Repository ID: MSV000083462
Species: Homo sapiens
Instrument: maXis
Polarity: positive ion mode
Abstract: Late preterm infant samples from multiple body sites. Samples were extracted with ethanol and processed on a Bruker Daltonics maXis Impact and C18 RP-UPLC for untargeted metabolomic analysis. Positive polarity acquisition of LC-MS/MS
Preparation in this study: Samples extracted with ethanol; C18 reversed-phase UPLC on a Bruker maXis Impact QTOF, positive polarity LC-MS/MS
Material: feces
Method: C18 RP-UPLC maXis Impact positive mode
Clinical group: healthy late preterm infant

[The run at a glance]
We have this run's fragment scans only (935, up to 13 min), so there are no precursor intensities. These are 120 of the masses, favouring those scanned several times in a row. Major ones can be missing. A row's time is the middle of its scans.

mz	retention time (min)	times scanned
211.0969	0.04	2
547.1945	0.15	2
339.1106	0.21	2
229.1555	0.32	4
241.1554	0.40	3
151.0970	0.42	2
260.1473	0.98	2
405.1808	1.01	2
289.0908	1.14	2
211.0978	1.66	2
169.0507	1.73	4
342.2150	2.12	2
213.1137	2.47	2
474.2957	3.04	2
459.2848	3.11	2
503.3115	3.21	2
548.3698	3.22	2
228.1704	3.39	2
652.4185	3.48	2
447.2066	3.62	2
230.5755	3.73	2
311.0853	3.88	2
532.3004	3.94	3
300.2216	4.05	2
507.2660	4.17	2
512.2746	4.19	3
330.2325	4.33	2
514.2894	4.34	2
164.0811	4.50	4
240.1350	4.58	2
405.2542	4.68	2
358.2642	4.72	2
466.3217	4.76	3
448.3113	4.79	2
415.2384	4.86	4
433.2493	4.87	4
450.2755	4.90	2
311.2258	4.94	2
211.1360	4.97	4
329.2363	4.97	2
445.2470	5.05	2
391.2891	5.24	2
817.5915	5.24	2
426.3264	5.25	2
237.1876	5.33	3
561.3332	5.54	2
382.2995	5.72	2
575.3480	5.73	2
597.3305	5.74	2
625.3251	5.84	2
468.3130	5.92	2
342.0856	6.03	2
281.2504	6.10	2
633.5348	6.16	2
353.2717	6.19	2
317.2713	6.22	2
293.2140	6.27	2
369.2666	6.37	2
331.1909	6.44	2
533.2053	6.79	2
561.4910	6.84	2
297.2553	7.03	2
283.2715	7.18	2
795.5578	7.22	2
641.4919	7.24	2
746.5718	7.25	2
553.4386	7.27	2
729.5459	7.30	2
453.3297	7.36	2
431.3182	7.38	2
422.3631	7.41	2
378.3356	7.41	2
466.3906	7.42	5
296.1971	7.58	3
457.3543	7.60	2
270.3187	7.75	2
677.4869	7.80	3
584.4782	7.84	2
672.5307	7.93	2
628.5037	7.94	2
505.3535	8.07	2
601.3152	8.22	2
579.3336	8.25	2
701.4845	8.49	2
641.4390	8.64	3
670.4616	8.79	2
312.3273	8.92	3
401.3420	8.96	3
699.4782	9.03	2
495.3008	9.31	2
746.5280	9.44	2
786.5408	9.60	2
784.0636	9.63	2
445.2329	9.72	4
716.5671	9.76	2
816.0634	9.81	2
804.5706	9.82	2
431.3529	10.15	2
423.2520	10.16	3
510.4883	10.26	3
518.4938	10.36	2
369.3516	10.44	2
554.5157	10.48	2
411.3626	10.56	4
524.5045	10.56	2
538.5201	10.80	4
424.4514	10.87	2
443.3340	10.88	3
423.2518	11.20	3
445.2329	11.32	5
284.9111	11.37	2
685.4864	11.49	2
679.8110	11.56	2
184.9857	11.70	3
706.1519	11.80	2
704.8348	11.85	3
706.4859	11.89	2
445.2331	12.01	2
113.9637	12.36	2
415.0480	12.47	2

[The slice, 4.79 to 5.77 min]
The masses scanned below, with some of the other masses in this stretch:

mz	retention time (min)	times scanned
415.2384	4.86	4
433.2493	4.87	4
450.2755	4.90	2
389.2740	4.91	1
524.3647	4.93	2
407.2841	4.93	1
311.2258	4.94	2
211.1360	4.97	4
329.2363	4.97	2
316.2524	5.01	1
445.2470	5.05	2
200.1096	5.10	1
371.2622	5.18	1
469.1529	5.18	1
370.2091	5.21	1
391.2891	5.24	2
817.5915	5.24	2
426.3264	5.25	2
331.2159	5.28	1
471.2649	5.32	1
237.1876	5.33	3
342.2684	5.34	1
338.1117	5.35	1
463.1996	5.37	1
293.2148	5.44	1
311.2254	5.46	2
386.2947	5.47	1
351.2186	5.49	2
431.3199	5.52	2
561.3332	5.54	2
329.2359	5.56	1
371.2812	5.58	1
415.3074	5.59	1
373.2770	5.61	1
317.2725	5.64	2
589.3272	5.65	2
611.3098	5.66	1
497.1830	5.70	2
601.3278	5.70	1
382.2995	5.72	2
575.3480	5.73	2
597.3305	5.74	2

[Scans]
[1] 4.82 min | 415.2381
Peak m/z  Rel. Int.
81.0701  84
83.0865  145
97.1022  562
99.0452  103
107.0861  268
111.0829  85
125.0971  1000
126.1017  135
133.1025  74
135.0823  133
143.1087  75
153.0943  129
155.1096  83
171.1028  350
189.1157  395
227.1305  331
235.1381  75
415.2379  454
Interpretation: Tentative composition C21H35O8+.
Peak formulas, by exact mass:
  m/z 415.2379 precursor
  m/z 227.1305 C12H19O4+
  m/z 171.1028 C9H15O3+
  m/z 143.1087 C8H15O2+
  m/z 135.0823 C9H11O+
  m/z 133.1025 C10H13+
  m/z 125.0971 C8H13O+
  m/z 107.0861 C8H11+
  m/z 99.0452 C5H7O2+
  m/z 97.1022 C7H13+
  m/z 83.0865 C6H11+
  m/z 81.0701 C6H9+

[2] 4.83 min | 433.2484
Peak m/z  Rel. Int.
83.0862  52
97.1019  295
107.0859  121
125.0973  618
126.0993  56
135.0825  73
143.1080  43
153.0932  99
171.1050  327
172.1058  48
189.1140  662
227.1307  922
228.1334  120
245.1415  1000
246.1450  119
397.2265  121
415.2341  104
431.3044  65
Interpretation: Probably not a sample metabolite as such: magnesium adduct ion, MgC18H39N3O5S+.

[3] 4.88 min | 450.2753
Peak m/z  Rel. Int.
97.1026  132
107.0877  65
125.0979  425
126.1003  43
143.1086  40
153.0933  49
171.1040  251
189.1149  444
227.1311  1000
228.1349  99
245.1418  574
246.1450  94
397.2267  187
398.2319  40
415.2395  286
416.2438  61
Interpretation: Ion formula C21H40NO9+; adduct and structure open. Likely class: Glycerolipids.
Peak formulas, by exact mass:
  m/z 397.2267 C21H33O7+ loss of 2 H2O + NH3
  m/z 171.1040 C9H15O3+
  m/z 153.0933 C9H13O2+
  m/z 143.1086 C8H15O2+
  m/z 125.0979 C8H13O+
  m/z 107.0877 C8H11+
  m/z 97.1026 C7H13+

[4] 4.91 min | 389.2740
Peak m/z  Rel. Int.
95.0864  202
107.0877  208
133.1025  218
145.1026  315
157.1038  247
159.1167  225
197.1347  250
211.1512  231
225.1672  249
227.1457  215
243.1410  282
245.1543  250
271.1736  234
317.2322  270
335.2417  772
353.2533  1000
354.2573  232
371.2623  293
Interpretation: Ion formula C24H37O4+; adduct and structure open. Likely class: Steroids and steroid derivatives.
Peak formulas, by exact mass:
  m/z 371.2623 C24H35O3+ loss of H2O
  m/z 335.2417 C24H31O+ loss of 3 H2O
  m/z 271.1736 C18H23O2+
  m/z 245.1543 C16H21O2+
  m/z 243.1410 C16H19O2+
  m/z 227.1457 C16H19O+
  m/z 225.1672 C17H21+
  m/z 211.1512 C16H19+
  m/z 197.1347 C15H17+
  m/z 159.1167 C12H15+
  m/z 157.1038 C12H13+
  m/z 145.1026 C11H13+
  m/z 133.1025 C10H13+
  m/z 107.0877 C8H11+
  m/z 95.0864 C7H11+

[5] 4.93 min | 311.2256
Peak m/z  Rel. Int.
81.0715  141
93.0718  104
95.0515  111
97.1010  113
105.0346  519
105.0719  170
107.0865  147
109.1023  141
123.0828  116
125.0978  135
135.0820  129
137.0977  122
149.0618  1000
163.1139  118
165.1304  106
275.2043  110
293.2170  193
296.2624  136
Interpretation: Likely formula C18H30O4 ([M+H]+, ion C18H31O4+).
Peak formulas, by exact mass:
  m/z 275.2043 C18H27O2+ loss of 2 H2O
  m/z 163.1139 C11H15O+
  m/z 149.0618 C9H9O2+
  m/z 137.0977 C9H13O+
  m/z 135.0820 C9H11O+
  m/z 125.0978 C8H13O+
  m/z 123.0828 C8H11O+
  m/z 109.1023 C8H13+
  m/z 107.0865 C8H11+
  m/z 105.0719 C8H9+
  m/z 105.0346 C7H5O+
  m/z 97.1010 C7H13+
  m/z 93.0718 C7H9+
  m/z 81.0715 C6H9+

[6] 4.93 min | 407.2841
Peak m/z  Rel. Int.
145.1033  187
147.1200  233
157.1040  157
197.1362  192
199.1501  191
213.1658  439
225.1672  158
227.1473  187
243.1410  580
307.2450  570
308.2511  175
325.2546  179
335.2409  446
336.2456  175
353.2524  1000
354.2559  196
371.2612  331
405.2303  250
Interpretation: Tentatively 3-alpha-7-beta-12-keto, CC(CCC(=O)O)C1CCC2C3C(O)CC4CC(O)CCC4(C)C3CC(=O)C12C (C24H38O5, [M+H]+). This scan alone may not settle the call.
Peak formulas, by exact mass:
  m/z 371.2612 C24H35O3+ loss of 2 H2O
  m/z 353.2524 C24H33O2+ loss of 3 H2O
  m/z 335.2409 C24H31O+
  m/z 325.2546 C23H33O+
  m/z 307.2450 C23H31+
  m/z 213.1658 C16H21+
  m/z 199.1501 C15H19+
  m/z 145.1033 C11H13+
Structure candidates for C24H38O5 [M+H]+, most likely first:
  3-alpha-7-beta-12-keto, CC(CCC(=O)O)C1CCC2C3C(O)CC4CC(O)CCC4(C)C3CC(=O)C12C 62%
  CC(CCC(=O)O)C1CC(=O)C2C3CCC4CC(O)CCC4(C)C3CC(O)C12C 5%
  none of these 33%

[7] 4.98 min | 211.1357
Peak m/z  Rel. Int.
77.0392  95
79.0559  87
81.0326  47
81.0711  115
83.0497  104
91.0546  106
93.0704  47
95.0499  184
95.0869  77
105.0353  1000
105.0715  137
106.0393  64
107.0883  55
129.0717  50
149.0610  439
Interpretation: Likely formula C12H18O3 ([M+H]+, ion C12H19O3+). This scan alone may not settle the call.
Peak formulas, by exact mass:
  m/z 149.0610 C9H9O2+
  m/z 129.0717 C10H9+
  m/z 105.0715 C8H9+
  m/z 105.0353 C7H5O+
  m/z 95.0869 C7H11+
  m/z 95.0499 C6H7O+
  m/z 93.0704 C7H9+
  m/z 91.0546 C7H7+
  m/z 83.0497 C5H7O+
  m/z 81.0711 C6H9+
  m/z 81.0326 C5H5O+
  m/z 79.0559 C6H7+
  m/z 77.0392 C6H5+

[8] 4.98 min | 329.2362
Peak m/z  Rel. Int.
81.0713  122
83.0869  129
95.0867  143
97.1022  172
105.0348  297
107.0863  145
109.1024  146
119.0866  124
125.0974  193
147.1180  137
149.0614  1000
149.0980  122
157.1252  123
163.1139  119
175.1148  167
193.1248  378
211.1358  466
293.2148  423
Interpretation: A weak lead: FA 18:2;O3, C18H32O5, [M+H]+.
Peak formulas, by exact mass:
  m/z 293.2148 C18H29O3+ loss of 2 H2O
  m/z 211.1358 C12H19O3+
  m/z 163.1139 C11H15O+
  m/z 149.0980 C10H13O+
  m/z 149.0614 C9H9O2+
  m/z 147.1180 C11H15+
  m/z 125.0974 C8H13O+
  m/z 119.0866 C9H11+
  m/z 109.1024 C8H13+
  m/z 107.0863 C8H11+
  m/z 105.0348 C7H5O+
  m/z 97.1022 C7H13+
  m/z 95.0867 C7H11+
  m/z 83.0869 C6H11+
  m/z 81.0713 C6H9+

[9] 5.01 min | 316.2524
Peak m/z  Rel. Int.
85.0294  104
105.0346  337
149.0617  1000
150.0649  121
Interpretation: Tentative composition C17H34NO4+.
Peak formulas, by exact mass:
  m/z 149.0617 C9H9O2+
  m/z 105.0346 C7H5O+
  m/z 85.0294 C4H5O2+

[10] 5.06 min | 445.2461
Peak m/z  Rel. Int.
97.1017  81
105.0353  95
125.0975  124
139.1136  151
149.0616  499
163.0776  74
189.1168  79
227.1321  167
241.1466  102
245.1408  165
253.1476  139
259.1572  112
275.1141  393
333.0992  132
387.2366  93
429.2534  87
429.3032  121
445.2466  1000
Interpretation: Tentative composition C20H38NaO9+. Another ion of the same compound would help confirm this.
Peak formulas, by exact mass:
  m/z 445.2466 precursor
  m/z 259.1572 C13H23O5+
  m/z 245.1408 C12H21O5+
  m/z 241.1466 C13H21O4+
  m/z 163.0776 C10H11O2+
  m/z 149.0616 C9H9O2+
  m/z 139.1136 C9H15O+
  m/z 125.0975 C8H13O+
  m/z 105.0353 C7H5O+
  m/z 97.1017 C7H13+

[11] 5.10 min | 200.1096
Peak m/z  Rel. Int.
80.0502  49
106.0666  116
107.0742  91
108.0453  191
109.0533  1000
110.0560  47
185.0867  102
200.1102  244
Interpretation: Tentatively 3-(4-methylanilino)phenol, Cc1ccc(Nc2cccc(O)c2)cc1 or a related isomer (C13H13NO, [M+H]+). Likely class: Benzene and substituted derivatives.
Peak formulas, by exact mass:
  m/z 200.1102 precursor
  m/z 108.0453 C6H6NO+ loss of C7H8
  m/z 106.0666 C7H8N+ loss of C6H6O
  m/z 80.0502 C5H6N+

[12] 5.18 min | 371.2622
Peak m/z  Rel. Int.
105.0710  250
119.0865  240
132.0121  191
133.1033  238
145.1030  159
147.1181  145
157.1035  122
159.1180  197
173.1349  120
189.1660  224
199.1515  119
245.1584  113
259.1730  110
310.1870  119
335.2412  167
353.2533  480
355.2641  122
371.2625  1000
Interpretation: Tentative composition C24H35O3+.
Peak formulas, by exact mass:
  m/z 371.2625 precursor
  m/z 335.2412 C24H31O+ loss of 2 H2O
  m/z 259.1730 C17H23O2+
  m/z 189.1660 C14H21+
  m/z 173.1349 C13H17+
  m/z 159.1180 C12H15+
  m/z 157.1035 C12H13+
  m/z 147.1181 C11H15+
  m/z 145.1030 C11H13+
  m/z 133.1033 C10H13+
  m/z 119.0865 C9H11+
  m/z 105.0710 C8H9+

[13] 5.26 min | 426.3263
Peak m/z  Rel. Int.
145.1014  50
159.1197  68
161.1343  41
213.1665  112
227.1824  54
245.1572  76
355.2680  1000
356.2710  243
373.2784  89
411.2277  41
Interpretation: cholic acid, CC(CCC(=O)O)C1CCC2C3C(O)CC4CC(O)CCC4(C)C3CC(O)C12C or a close isomer (C24H40O5, [M+NH4]+). Likely class: Steroids and steroid derivatives.
Peak formulas, by exact mass:
  m/z 373.2784 C24H37O3+ loss of 2 H2O + NH3
  m/z 355.2680 C24H35O2+
  m/z 227.1824 C17H23+
  m/z 213.1665 C16H21+
  m/z 161.1343 C12H17+
  m/z 145.1014 C11H13+
Structure candidates for C24H40O5 [M+NH4]+, most likely first:
  cholic acid, CC(CCC(=O)O)C1CCC2C3C(O)CC4CC(O)CCC4(C)C3CC(O)C12C 45%
  Muricholic acid, CC(CCC(=O)O)C1CCC2C3C(O)C(O)C4CC(O)CCC4(C)C3CCC12C 10%
  CC(CCC(=O)O)C1C(O)CC2C3C(O)CC4CCCCC4(C)C3CC(O)C21C 7%
  CC(CCC(=O)O)C1CC(O)C2C3CCC4CC(O)CCC4(C)C3C(O)CC12C 5%
  1,3,12-Trihydroxycholan-24-oic acid, CC(CCC(=O)O)C1CCC2C3CCC4CC(O)CC(O)C4(C)C3CC(O)C12C 4%
  none of these 29%

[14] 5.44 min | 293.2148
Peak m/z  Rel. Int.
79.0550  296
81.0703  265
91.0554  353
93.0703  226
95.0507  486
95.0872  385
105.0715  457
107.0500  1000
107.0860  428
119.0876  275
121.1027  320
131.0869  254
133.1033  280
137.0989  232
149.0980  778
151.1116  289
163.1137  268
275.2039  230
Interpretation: Ion formula C18H29O3+; adduct and structure open.
Peak formulas, by exact mass:
  m/z 275.2039 C18H27O2+ loss of H2O
  m/z 163.1137 C11H15O+
  m/z 151.1116 C10H15O+
  m/z 149.0980 C10H13O+
  m/z 133.1033 C10H13+
  m/z 131.0869 C10H11+
  m/z 121.1027 C9H13+
  m/z 119.0876 C9H11+
  m/z 107.0860 C8H11+
  m/z 107.0500 C7H7O+
  m/z 105.0715 C8H9+
  m/z 95.0872 C7H11+
  m/z 95.0507 C6H7O+
  m/z 93.0703 C7H9+
  m/z 91.0554 C7H7+
  m/z 81.0703 C6H9+
  m/z 79.0550 C6H7+

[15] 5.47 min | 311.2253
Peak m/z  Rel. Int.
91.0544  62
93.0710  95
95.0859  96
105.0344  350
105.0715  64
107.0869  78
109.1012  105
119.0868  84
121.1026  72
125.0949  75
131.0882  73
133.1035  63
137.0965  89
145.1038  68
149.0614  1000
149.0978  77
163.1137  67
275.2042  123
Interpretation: Ion formula C18H31O4+; adduct and structure open.
Peak formulas, by exact mass:
  m/z 275.2042 C18H27O2+ loss of 2 H2O
  m/z 163.1137 C11H15O+
  m/z 149.0978 C10H13O+
  m/z 149.0614 C9H9O2+
  m/z 137.0965 C9H13O+
  m/z 133.1035 C10H13+
  m/z 125.0949 C8H13O+
  m/z 121.1026 C9H13+
  m/z 119.0868 C9H11+
  m/z 109.1012 C8H13+
  m/z 107.0869 C8H11+
  m/z 105.0715 C8H9+
  m/z 105.0344 C7H5O+
  m/z 95.0859 C7H11+
  m/z 93.0710 C7H9+
  m/z 91.0544 C7H7+

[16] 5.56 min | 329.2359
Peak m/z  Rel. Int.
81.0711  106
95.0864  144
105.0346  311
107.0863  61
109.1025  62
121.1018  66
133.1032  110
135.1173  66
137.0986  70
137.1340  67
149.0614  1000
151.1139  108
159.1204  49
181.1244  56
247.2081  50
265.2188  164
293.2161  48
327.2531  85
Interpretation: Ion formula C18H33O5+; adduct and structure open. Another ion of the same compound would help confirm this.
Peak formulas, by exact mass:
  m/z 265.2188 C17H29O2+ loss of CH2O2 + H2O
  m/z 247.2081 C17H27O+
  m/z 181.1244 C11H17O2+
  m/z 151.1139 C10H15O+
  m/z 149.0614 C9H9O2+
  m/z 137.1340 C10H17+
  m/z 135.1173 C10H15+
  m/z 133.1032 C10H13+
  m/z 121.1018 C9H13+
  m/z 109.1025 C8H13+
  m/z 107.0863 C8H11+
  m/z 105.0346 C7H5O+
  m/z 95.0864 C7H11+
  m/z 81.0711 C6H9+

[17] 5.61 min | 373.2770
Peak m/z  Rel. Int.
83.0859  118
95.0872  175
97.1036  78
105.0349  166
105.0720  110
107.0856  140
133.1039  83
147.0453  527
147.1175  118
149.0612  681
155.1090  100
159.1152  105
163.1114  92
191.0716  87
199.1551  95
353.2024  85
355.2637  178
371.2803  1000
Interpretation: Tentative composition C24H37O3+.
Peak formulas, by exact mass:
  m/z 355.2637 C24H35O2+ loss of H2O
  m/z 191.0716 C11H11O3+
  m/z 163.1114 C11H15O+
  m/z 155.1090 C9H15O2+
  m/z 149.0612 C9H9O2+
  m/z 147.1175 C11H15+
  m/z 147.0453 C9H7O2+
  m/z 107.0856 C8H11+
  m/z 105.0720 C8H9+
  m/z 105.0349 C7H5O+
  m/z 95.0872 C7H11+
  m/z 83.0859 C6H11+

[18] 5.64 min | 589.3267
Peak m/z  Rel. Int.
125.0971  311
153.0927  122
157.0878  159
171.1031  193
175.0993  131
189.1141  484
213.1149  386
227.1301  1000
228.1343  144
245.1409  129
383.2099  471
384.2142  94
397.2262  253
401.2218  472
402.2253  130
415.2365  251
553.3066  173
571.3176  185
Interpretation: Tentative composition C29H49O12+. Another ion of the same compound would help confirm this.
Peak formulas, by exact mass:
  m/z 571.3176 C29H47O11+ loss of H2O
  m/z 553.3066 C29H45O10+ loss of 2 H2O
  m/z 415.2365 C21H35O8+
  m/z 401.2218 C20H33O8+
  m/z 397.2262 C21H33O7+
  m/z 383.2099 C20H31O7+
  m/z 245.1409 C12H21O5+
  m/z 227.1301 C12H19O4+
  m/z 213.1149 C11H17O4+
  m/z 189.1141 C9H17O4+
  m/z 175.0993 C8H15O4+
  m/z 171.1031 C9H15O3+
  m/z 157.0878 C8H13O3+
  m/z 153.0927 C9H13O2+
  m/z 125.0971 C8H13O+

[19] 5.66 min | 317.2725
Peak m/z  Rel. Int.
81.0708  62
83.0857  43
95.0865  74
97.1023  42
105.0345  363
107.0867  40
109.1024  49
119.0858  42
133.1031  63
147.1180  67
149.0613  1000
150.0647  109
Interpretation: Likely formula C18H36O4 ([M+H]+, ion C18H37O4+). Some main peaks are unassigned, so the spectrum may be mixed.

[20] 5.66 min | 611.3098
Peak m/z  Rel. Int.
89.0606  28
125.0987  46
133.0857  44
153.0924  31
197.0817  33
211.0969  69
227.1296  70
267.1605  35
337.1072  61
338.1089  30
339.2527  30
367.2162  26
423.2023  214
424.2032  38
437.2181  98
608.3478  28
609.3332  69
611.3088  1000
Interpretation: Tentative composition C29H48NaO12+.
Peak formulas, by exact mass:
  m/z 611.3088 precursor
  m/z 367.2162 C20H31O6+
  m/z 227.1296 C12H19O4+
  m/z 197.0817 C10H13O4+
  m/z 153.0924 C9H13O2+
  m/z 133.0857 C6H13O3+
  m/z 89.0606 C4H9O2+

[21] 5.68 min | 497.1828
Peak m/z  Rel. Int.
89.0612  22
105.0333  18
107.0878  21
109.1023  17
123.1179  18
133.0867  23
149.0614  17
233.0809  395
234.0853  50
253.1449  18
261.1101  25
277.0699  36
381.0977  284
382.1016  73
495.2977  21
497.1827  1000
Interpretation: Likely formula C25H30O9 ([M+Na]+, ion C25H30NaO9+).
Peak formulas, by exact mass:
  m/z 497.1827 precursor
  m/z 381.0977 C19H18NaO7+
  m/z 149.0614 C9H9O2+
  m/z 133.0867 C6H13O3+
  m/z 123.1179 C9H15+
  m/z 109.1023 C8H13+
  m/z 107.0878 C8H11+
  m/z 89.0612 C4H9O2+

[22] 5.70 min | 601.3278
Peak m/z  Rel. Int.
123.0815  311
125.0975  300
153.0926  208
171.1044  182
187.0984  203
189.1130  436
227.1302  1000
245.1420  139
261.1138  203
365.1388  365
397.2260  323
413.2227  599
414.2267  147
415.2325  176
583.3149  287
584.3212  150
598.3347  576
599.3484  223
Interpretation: Likely formula C30H48O12 ([M+H]+, ion C30H49O12+). This scan alone may not settle the call.
Peak formulas, by exact mass:
  m/z 583.3149 C30H47O11+ loss of H2O
  m/z 415.2325 C21H35O8+
  m/z 413.2227 C21H33O8+
  m/z 397.2260 C21H33O7+
  m/z 261.1138 C15H17O4+
  m/z 245.1420 C12H21O5+
  m/z 227.1302 C12H19O4+
  m/z 189.1130 C9H17O4+
  m/z 187.0984 C9H15O4+
  m/z 153.0926 C9H13O2+
  m/z 125.0975 C8H13O+
  m/z 123.0815 C8H11O+

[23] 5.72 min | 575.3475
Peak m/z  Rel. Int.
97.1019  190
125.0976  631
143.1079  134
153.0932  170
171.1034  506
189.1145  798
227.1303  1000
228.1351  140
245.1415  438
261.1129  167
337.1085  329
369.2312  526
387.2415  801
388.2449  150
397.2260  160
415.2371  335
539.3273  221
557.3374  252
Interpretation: Tentative composition C29H51O11+.
Peak formulas, by exact mass:
  m/z 557.3374 C29H49O10+ loss of H2O
  m/z 539.3273 C29H47O9+ loss of 2 H2O
  m/z 415.2371 C21H35O8+
  m/z 397.2260 C21H33O7+
  m/z 387.2415 C20H35O7+
  m/z 369.2312 C20H33O6+
  m/z 261.1129 C15H17O4+
  m/z 245.1415 C12H21O5+
  m/z 227.1303 C12H19O4+
  m/z 189.1145 C9H17O4+
  m/z 171.1034 C9H15O3+
  m/z 153.0932 C9H13O2+
  m/z 143.1079 C8H15O2+
  m/z 125.0976 C8H13O+
  m/z 97.1019 C7H13+

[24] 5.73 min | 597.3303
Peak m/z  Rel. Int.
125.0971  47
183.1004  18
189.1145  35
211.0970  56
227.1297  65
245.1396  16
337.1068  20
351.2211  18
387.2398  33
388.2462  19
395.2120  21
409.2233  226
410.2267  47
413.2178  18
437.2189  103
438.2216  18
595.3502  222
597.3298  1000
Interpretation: Tentative composition C29H50NaO11+.
Peak formulas, by exact mass:
  m/z 597.3298 precursor
  m/z 437.2189 C21H34NaO8+
  m/z 395.2120 C21H31O7+
  m/z 351.2211 C20H31O5+
  m/z 227.1297 C12H19O4+
  m/z 189.1145 C9H17O4+
  m/z 125.0971 C8H13O+

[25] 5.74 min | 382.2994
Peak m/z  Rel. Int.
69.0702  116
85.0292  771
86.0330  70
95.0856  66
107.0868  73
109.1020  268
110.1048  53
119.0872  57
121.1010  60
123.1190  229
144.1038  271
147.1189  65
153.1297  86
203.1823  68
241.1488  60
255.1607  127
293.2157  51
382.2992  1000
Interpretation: Lipid: CAR 15:2 (C22H39NO4, [M+H]+).
Peak formulas, by exact mass:
  m/z 382.2992 precursor
  m/z 255.1607 C14H23O4+
  m/z 203.1823 C15H23+
  m/z 153.1297 C10H17O+
  m/z 147.1189 C11H15+
  m/z 144.1038 C7H14NO2+
  m/z 123.1190 C9H15+
  m/z 121.1010 C9H13+
  m/z 119.0872 C9H11+
  m/z 109.1020 C8H13+
  m/z 107.0868 C8H11+
  m/z 95.0856 C7H11+
  m/z 85.0292 C4H5O2+
  m/z 69.0702 C5H9+

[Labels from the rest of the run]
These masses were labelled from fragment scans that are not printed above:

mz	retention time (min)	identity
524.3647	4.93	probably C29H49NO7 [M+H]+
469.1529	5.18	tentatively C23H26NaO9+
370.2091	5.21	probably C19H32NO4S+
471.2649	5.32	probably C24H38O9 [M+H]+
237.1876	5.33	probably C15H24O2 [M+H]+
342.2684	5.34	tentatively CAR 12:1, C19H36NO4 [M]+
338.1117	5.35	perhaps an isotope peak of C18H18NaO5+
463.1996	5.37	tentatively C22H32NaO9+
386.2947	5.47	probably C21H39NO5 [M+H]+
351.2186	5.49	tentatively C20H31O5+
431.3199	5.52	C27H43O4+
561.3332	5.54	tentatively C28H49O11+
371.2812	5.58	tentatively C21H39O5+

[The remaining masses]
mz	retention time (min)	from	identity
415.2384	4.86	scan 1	tentatively C21H35O8+
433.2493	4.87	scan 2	probably a magnesium adduct ion
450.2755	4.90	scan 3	C21H40NO9+
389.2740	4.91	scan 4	C24H37O4+
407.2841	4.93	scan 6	tentatively 3-alpha-7-beta-12-keto, C24H38O5 [M+H]+
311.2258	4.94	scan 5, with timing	probably [M+H-H2O]+ of the molecule that gives 329.2363 (tentatively FA 18:2;O3)
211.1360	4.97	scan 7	probably C12H18O3 [M+H]+
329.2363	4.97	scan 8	tentatively FA 18:2;O3, C18H32O5 [M+H]+
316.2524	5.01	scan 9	tentatively C17H34NO4+
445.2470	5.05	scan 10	tentatively C20H38NaO9+
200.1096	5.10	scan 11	tentatively 3-(4-methylanilino)phenol or an isomer, C13H13NO [M+H]+
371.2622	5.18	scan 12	tentatively C24H35O3+
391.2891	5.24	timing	probably [M+H-H2O]+ of the molecule that gives 426.3264 (cholic acid or an isomer)
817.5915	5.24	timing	probably [2M+H]+ of the molecule that gives 426.3264 (cholic acid or an isomer)
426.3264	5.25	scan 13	cholic acid or an isomer, C24H40O5 [M+NH4]+
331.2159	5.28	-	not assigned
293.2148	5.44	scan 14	C18H29O3+
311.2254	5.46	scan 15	C18H31O4+
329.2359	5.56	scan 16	probably C18H33O5+
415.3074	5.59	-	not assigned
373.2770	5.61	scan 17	tentatively C24H37O3+
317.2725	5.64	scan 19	probably C18H36O4 [M+H]+ (the spectrum may be mixed)
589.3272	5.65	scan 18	tentatively C29H49O12+
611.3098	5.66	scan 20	tentatively C29H48NaO12+
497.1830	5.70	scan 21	probably C25H30O9 [M+Na]+
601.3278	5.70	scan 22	probably C30H48O12 [M+H]+
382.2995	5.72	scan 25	CAR 15:2, C22H39NO4 [M+H]+
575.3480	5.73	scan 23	tentatively C29H51O11+
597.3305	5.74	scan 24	tentatively C29H50NaO11+

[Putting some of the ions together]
- At 4.97 min, 2 masses probably come from one molecule, tentatively FA 18:2;O3 (C18H32O5): 329.2363 [M+H]+ and 311.2258 [M+H-H2O]+.
- At 5.25 min, 3 masses probably come from one molecule, cholic acid or an isomer (C24H40O5): 426.3264 [M+NH4]+, 391.2891 [M+H-H2O]+ and 817.5915 [2M+H]+.